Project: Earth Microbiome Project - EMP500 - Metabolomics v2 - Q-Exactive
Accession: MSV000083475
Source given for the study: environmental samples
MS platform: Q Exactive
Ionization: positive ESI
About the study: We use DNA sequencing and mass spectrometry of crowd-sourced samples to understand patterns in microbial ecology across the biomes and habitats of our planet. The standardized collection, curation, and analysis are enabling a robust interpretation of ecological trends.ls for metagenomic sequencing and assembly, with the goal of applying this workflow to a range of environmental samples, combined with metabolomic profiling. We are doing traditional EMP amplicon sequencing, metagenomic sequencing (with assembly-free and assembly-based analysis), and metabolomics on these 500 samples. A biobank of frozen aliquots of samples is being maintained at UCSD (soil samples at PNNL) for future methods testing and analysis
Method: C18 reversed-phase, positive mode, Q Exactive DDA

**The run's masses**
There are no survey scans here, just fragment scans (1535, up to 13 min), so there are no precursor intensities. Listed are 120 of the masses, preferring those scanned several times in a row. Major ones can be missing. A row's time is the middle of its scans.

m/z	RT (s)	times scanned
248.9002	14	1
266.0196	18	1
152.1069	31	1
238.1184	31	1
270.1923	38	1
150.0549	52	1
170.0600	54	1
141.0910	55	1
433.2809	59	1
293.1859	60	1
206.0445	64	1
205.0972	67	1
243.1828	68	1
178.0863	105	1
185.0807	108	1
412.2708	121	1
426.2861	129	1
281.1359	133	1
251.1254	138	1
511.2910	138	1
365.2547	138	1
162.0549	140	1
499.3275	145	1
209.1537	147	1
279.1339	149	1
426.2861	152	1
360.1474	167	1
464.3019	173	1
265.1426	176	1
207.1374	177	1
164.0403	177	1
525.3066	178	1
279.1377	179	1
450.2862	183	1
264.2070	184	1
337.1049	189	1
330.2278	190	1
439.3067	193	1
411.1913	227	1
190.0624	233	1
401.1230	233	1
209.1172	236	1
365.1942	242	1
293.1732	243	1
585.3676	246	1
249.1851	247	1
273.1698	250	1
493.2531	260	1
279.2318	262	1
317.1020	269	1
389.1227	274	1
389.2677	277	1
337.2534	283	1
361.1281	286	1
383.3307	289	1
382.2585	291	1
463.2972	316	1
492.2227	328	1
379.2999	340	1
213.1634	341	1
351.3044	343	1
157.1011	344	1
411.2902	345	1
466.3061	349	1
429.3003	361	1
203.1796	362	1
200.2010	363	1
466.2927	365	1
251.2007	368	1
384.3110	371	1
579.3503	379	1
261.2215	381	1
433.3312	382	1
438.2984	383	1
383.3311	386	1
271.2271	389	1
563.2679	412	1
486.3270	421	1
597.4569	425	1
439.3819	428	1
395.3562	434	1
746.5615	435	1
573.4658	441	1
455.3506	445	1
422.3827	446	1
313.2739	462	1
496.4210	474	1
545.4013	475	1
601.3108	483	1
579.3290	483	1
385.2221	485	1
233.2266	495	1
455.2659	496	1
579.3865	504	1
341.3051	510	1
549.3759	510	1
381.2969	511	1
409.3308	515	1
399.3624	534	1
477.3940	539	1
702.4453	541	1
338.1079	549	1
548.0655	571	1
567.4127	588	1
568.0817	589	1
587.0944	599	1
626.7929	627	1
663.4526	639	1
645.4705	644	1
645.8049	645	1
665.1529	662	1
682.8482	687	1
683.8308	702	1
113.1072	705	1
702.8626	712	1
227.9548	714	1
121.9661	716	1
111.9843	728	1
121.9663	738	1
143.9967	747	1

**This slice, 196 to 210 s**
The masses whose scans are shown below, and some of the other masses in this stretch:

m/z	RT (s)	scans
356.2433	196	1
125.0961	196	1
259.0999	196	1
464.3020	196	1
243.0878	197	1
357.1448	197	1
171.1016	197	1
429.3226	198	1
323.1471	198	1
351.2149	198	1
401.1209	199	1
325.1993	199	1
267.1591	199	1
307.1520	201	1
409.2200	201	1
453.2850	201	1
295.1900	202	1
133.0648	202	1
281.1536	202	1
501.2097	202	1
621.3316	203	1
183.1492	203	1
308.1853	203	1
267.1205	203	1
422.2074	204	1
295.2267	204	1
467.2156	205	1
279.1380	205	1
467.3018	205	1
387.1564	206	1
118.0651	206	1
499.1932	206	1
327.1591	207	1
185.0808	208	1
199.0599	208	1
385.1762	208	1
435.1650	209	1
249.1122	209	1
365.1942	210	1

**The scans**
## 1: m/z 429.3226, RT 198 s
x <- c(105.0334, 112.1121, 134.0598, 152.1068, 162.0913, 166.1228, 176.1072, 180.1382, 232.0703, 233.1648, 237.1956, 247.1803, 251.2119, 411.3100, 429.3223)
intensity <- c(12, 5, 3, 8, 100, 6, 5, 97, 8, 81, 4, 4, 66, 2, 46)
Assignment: Tentative composition C25H41N4O2+. Confidence 0.70.
Peak assignments:
- 429.3223 C25H41N4O2+ (precursor)
- 251.2119 C15H27N2O+
- 247.1803 C15H23N2O+
- 233.1648 C14H21N2O+
- 180.1382 C11H18NO+
- 176.1072 C11H14NO+
- 166.1228 C10H16NO+
- 162.0913 C10H12NO+
- 152.1068 C9H14NO+
- 112.1121 C7H14N+
- 105.0334 C7H5O+

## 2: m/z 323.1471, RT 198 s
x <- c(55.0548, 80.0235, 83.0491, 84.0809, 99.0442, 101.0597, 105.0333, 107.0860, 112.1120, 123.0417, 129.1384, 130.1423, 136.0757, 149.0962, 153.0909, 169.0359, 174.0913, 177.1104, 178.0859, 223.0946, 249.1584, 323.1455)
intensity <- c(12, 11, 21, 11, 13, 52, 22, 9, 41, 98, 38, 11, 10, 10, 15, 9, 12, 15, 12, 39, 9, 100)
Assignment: Small ions: 149.0962 C10H13O+, 136.0757 C8H10NO+, 129.1384 C7H17N2+, 112.1120 C7H14N+, 107.0860 C8H11+, 101.0597 C5H9O2+, 99.0442 C5H7O2+, 84.0809 C5H10N+, 83.0491 C5H7O+, 55.0548 C4H7+.

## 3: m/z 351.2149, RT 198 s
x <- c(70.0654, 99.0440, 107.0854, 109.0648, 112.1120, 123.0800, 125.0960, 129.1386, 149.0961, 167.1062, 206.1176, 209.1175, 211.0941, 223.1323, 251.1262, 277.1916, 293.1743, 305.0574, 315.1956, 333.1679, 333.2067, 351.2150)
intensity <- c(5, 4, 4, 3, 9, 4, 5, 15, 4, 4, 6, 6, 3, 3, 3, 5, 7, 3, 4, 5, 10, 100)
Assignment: Small ions: 149.0961 C10H13O+, 129.1386 C7H17N2+, 125.0960 C8H13O+, 123.0800 C8H11O+, 112.1120 C7H14N+, 109.0648 C7H9O+, 107.0854 C8H11+, 99.0440 C5H7O2+, 70.0654 C4H8N+. Possible markers: 70.0654 (proline immonium).

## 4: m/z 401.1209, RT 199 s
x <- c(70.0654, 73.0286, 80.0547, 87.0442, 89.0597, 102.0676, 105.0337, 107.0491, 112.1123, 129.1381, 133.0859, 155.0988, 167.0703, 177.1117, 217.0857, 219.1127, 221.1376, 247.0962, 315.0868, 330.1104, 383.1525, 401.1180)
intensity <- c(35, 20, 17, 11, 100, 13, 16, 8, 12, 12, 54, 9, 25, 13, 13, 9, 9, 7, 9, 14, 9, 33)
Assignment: Small ions: 167.0703 C9H11O3+, 133.0859 C6H13O3+, 129.1381 C7H17N2+, 112.1123 C7H14N+, 107.0491 C7H7O+, 89.0597 C4H9O2+, 87.0442 C4H7O2+, 73.0286 C3H5O2+, 70.0654 C4H8N+. Possible markers: 133.0859 (polyethylene glycol unit), 89.0597 (polyethylene glycol unit), 70.0654 (proline immonium).

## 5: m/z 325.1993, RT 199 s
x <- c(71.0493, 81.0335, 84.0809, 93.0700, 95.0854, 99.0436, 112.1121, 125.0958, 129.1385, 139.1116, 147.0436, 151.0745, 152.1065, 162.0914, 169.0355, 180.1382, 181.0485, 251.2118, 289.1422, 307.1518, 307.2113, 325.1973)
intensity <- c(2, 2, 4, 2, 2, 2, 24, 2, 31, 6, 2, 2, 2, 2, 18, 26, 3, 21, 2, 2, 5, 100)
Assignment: Ranked ion formulas (unconfirmed): C14H25N6O3+, score 0.26. Small ions: 152.1065 C9H14NO+, 139.1116 C9H15O+, 129.1385 C7H17N2+, 125.0958 C8H13O+, 112.1121 C7H14N+, 99.0436 C5H7O2+, 95.0854 C7H11+, 84.0809 C5H10N+.

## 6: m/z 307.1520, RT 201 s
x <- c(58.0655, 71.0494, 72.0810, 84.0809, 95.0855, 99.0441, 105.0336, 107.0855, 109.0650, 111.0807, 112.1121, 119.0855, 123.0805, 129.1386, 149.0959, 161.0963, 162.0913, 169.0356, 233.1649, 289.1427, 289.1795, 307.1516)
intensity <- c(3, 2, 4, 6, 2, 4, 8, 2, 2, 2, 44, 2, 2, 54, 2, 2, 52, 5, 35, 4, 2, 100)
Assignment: Small ions: 129.1386 C7H17N2+, 112.1121 C7H14N+, 99.0441 C5H7O2+, 84.0809 C5H10N+, 72.0810 C4H10N+, 58.0655 C3H8N+.

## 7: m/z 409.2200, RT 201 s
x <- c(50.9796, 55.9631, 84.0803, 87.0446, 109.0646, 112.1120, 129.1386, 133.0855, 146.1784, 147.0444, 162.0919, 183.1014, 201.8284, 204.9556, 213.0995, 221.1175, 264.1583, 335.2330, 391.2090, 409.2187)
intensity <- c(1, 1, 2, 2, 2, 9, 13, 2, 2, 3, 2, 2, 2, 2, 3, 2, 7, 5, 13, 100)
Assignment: Losses from the precursor: H2O to 391.2090. Small ions: 133.0855 C6H13O3+, 129.1386 C7H17N2+, 112.1120 C7H14N+, 109.0646 C7H9O+, 87.0446 C4H7O2+, 84.0803 C5H10N+.

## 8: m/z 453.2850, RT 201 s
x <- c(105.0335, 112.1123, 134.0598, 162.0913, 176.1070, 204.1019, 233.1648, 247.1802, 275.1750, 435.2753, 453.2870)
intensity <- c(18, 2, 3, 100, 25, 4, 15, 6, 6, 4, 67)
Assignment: Likely formula C26H36N4O3 ([M+H]+, ion C26H37N4O3+). Confidence 0.91.
Ranked candidates for C26H36N4O3 [M+H]+:
- O=C(C=Cc1ccc(O)cc1)NCCCNCCCCNCCCNC(=O)c1ccccc1 (in silico): 16%
- other: 84%
Peak assignments:
- 453.2870 C26H37N4O3+ (precursor)
- 435.2753 C26H35N4O2+
- 275.1750 C16H23N2O2+
- 247.1802 C15H23N2O+
- 233.1648 C14H21N2O+
- 204.1019 C12H14NO2+
- 176.1070 C11H14NO+
- 162.0913 C10H12NO+
- 105.0335 C7H5O+

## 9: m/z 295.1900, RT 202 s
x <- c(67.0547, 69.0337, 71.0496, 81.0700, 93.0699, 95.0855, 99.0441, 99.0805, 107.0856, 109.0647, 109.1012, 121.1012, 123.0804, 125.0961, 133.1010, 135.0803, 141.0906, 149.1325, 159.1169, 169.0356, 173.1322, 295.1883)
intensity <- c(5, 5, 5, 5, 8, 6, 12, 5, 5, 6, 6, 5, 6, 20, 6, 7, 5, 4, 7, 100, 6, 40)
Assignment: Likely formula C17H26O4 ([M+H]+, ion C17H27O4+).

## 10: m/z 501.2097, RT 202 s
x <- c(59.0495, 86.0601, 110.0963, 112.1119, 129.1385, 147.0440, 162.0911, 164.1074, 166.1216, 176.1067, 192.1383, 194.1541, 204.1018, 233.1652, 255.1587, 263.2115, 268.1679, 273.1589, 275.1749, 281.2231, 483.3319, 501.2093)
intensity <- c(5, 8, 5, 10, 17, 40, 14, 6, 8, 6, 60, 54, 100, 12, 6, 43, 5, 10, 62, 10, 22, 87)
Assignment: Small ions: 164.1074 C10H14NO+, 129.1385 C7H17N2+, 112.1119 C7H14N+, 86.0601 C4H8NO+.

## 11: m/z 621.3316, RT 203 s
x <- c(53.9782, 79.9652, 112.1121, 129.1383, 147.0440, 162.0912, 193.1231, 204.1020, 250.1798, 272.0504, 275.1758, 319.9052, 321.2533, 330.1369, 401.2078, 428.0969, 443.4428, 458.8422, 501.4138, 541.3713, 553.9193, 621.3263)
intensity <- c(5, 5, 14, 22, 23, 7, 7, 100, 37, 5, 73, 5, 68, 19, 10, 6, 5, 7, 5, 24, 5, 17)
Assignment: Ranked ion formulas (unconfirmed): C39H45N2O5+, score 0.19; C31H49N4O7S+, score 0.10. Small ions: 129.1383 C7H17N2+, 112.1121 C7H14N+.

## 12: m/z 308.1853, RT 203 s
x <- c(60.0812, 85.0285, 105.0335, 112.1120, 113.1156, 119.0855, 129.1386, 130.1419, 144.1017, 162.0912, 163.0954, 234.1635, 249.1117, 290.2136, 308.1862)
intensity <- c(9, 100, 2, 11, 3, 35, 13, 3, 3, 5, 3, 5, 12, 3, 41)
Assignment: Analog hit: CAR 4:0 | [M]+ | delta +76.0313 | +C6H4. 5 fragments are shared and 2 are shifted. That gives C17H26NO4+. The scaffold is a hypothesis.
Peak assignments:
- 308.1862 C17H26NO4+ (precursor)
- 249.1117 C14H17O4+
- 144.1017 C7H14NO2+
- 119.0855 C9H11+
- 85.0285 C4H5O2+
- 60.0812 C3H10N+

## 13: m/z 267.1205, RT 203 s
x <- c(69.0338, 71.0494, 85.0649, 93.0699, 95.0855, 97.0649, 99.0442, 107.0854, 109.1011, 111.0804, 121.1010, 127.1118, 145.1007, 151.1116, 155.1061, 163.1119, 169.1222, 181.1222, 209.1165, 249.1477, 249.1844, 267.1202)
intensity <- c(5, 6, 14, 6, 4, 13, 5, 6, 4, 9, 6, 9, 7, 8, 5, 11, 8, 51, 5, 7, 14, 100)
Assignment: Tentative composition C12H20NaO5+. This scan alone may not settle the call. Confidence 0.78.
Peak assignments:
- 267.1202 C12H20NaO5+ (precursor)
- 209.1165 C12H17O3+
- 181.1222 C11H17O2+
- 169.1222 C10H17O2+
- 163.1119 C11H15O+
- 155.1061 C9H15O2+
- 151.1116 C10H15O+
- 145.1007 C11H13+
- 127.1118 C8H15O+
- 121.1010 C9H13+
- 111.0804 C7H11O+
- 109.1011 C8H13+
- 107.0854 C8H11+
- 99.0442 C5H7O2+
- 97.0649 C6H9O+
- 95.0855 C7H11+
- 93.0699 C7H9+
- 85.0649 C5H9O+
- 71.0494 C4H7O+
- 69.0338 C4H5O+

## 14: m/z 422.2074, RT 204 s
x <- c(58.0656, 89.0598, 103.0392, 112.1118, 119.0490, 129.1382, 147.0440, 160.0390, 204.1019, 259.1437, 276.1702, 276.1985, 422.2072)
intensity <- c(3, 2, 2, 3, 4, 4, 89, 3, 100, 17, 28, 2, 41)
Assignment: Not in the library, but it fragments like Dicoumaroyl Spermidine (O=C(C=Cc1ccc(O)cc1)NCCCCNCCCNC(=O)C=Cc1ccc(O)cc1) offset by -16.0313 = -CH4. 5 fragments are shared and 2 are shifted. So [M+H]+ of C24H27N3O4. The scaffold is a hypothesis.
Peak assignments:
- 422.2072 C24H28N3O4+ (precursor)
- 276.1702 C15H22N3O2+
- 259.1437 C15H19N2O2+
- 204.1019 C12H14NO2+
- 147.0440 C9H7O2+
- 129.1382 C7H17N2+
- 119.0490 C8H7O+

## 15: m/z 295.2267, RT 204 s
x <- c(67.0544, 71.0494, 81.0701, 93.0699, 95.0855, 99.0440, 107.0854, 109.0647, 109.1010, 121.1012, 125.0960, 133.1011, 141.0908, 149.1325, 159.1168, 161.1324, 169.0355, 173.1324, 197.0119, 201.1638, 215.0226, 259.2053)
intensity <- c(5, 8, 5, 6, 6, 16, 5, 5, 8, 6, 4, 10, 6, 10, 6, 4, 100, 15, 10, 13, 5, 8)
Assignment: Ion formula C18H31O3+; adduct and structure open. This scan alone may not settle the call. Some main peaks are unassigned, so the spectrum may be mixed.

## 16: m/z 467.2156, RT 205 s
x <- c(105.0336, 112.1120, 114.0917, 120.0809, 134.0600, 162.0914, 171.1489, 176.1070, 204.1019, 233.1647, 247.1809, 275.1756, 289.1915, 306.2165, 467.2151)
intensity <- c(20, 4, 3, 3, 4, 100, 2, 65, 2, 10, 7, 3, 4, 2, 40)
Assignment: Ranked ion formulas (unconfirmed): C24H32N2NaO6+, score 0.12.

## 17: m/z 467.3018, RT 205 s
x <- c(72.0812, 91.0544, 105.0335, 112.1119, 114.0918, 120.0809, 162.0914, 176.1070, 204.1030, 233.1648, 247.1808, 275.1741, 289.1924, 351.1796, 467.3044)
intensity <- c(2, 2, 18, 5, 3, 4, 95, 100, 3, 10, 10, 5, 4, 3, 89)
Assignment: Tentative composition C27H39N4O3+. Confidence 0.62.
Peak assignments:
- 467.3044 C27H39N4O3+ (precursor)
- 247.1808 C15H23N2O+
- 233.1648 C14H21N2O+
- 176.1070 C11H14NO+
- 162.0914 C10H12NO+
- 120.0809 C8H10N+
- 112.1119 C7H14N+
- 105.0335 C7H5O+

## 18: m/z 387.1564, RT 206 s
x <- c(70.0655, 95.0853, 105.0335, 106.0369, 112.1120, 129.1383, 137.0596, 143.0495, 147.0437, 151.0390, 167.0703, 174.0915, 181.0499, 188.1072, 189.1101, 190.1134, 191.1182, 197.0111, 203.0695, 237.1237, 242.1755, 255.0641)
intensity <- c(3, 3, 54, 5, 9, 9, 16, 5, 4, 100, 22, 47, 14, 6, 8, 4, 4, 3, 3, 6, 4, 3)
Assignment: Likely formula C20H22N2O6 ([M+H]+, ion C20H23N2O6+). Confidence 0.95.
Peak assignments:
- 237.1237 C12H17N2O3+
- 188.1072 C12H14NO+
- 181.0499 C9H9O4+
- 174.0915 C11H12NO+
- 167.0703 C9H11O3+
- 151.0390 C8H7O3+
- 143.0495 C10H7O+
- 137.0596 C8H9O2+
- 112.1120 C7H14N+
- 105.0335 C7H5O+

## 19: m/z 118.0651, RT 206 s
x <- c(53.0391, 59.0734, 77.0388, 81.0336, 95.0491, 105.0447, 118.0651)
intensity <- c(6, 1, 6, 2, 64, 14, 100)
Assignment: Tentative composition C8H8N+.

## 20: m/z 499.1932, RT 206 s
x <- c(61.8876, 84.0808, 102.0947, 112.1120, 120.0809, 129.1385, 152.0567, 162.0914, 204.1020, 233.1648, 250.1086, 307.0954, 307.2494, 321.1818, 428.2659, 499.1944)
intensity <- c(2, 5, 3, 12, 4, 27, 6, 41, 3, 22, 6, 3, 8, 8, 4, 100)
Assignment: Ranked ion formulas (unconfirmed): C23H27N6O7+, score 0.22. Small ions: 129.1385 C7H17N2+, 120.0809 C8H10N+, 112.1120 C7H14N+, 84.0808 C5H10N+.

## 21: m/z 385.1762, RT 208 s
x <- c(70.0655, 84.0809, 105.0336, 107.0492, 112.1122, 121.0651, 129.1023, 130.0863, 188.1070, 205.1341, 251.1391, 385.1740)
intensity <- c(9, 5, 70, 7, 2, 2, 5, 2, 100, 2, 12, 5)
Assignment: Likely formula C21H24N2O5 ([M+H]+, ion C21H25N2O5+). Confidence 0.78.
Ranked candidates for C21H24N2O5 [M+H]+:
- CCCN(C(=O)c1ccc(C(=O)O)o1)C1CCN(C(=O)c2ccccc2)CC1: 9%
- CCCN(C(=O)c1cc(C(=O)O)co1)C1CCN(C(=O)c2ccccc2)CC1: 7%
- other: 84%
Peak assignments:
- 385.1740 C21H25N2O5+ (precursor)
- 251.1391 C13H19N2O3+
- 188.1070 C12H14NO+
- 129.1023 C6H13N2O+
- 107.0492 C7H7O+
- 105.0336 C7H5O+
- 84.0809 C5H10N+
- 70.0655 C4H8N+

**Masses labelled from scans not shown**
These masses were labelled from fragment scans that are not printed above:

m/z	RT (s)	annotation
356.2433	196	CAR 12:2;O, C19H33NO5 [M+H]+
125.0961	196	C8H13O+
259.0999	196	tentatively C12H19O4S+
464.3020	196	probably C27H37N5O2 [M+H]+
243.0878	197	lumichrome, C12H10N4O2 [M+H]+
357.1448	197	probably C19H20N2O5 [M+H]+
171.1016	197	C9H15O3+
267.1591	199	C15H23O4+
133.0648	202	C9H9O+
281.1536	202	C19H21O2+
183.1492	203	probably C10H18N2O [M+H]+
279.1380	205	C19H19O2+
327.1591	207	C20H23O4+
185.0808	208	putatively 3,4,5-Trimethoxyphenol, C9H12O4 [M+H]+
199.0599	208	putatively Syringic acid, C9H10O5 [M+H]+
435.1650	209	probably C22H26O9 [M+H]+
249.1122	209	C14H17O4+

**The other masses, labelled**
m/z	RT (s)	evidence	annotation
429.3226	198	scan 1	tentatively C25H41N4O2+
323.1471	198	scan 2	unassigned
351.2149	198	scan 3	unassigned
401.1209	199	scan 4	unassigned
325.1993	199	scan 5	unassigned
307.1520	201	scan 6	unassigned
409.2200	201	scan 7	unassigned
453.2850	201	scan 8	probably C26H36N4O3 [M+H]+
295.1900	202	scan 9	probably C17H26O4 [M+H]+
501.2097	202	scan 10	unassigned
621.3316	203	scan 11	unassigned
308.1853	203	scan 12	C17H26NO4+
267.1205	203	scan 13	tentatively C12H20NaO5+
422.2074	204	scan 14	probably C24H27N3O4 [M+H]+
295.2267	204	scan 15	probably C18H31O3+ (the spectrum may be mixed)
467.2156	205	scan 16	unassigned
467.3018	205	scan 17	tentatively C27H39N4O3+
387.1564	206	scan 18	probably C20H22N2O6 [M+H]+
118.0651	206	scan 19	tentatively C8H8N+
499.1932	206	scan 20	unassigned
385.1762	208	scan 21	probably C21H24N2O5 [M+H]+
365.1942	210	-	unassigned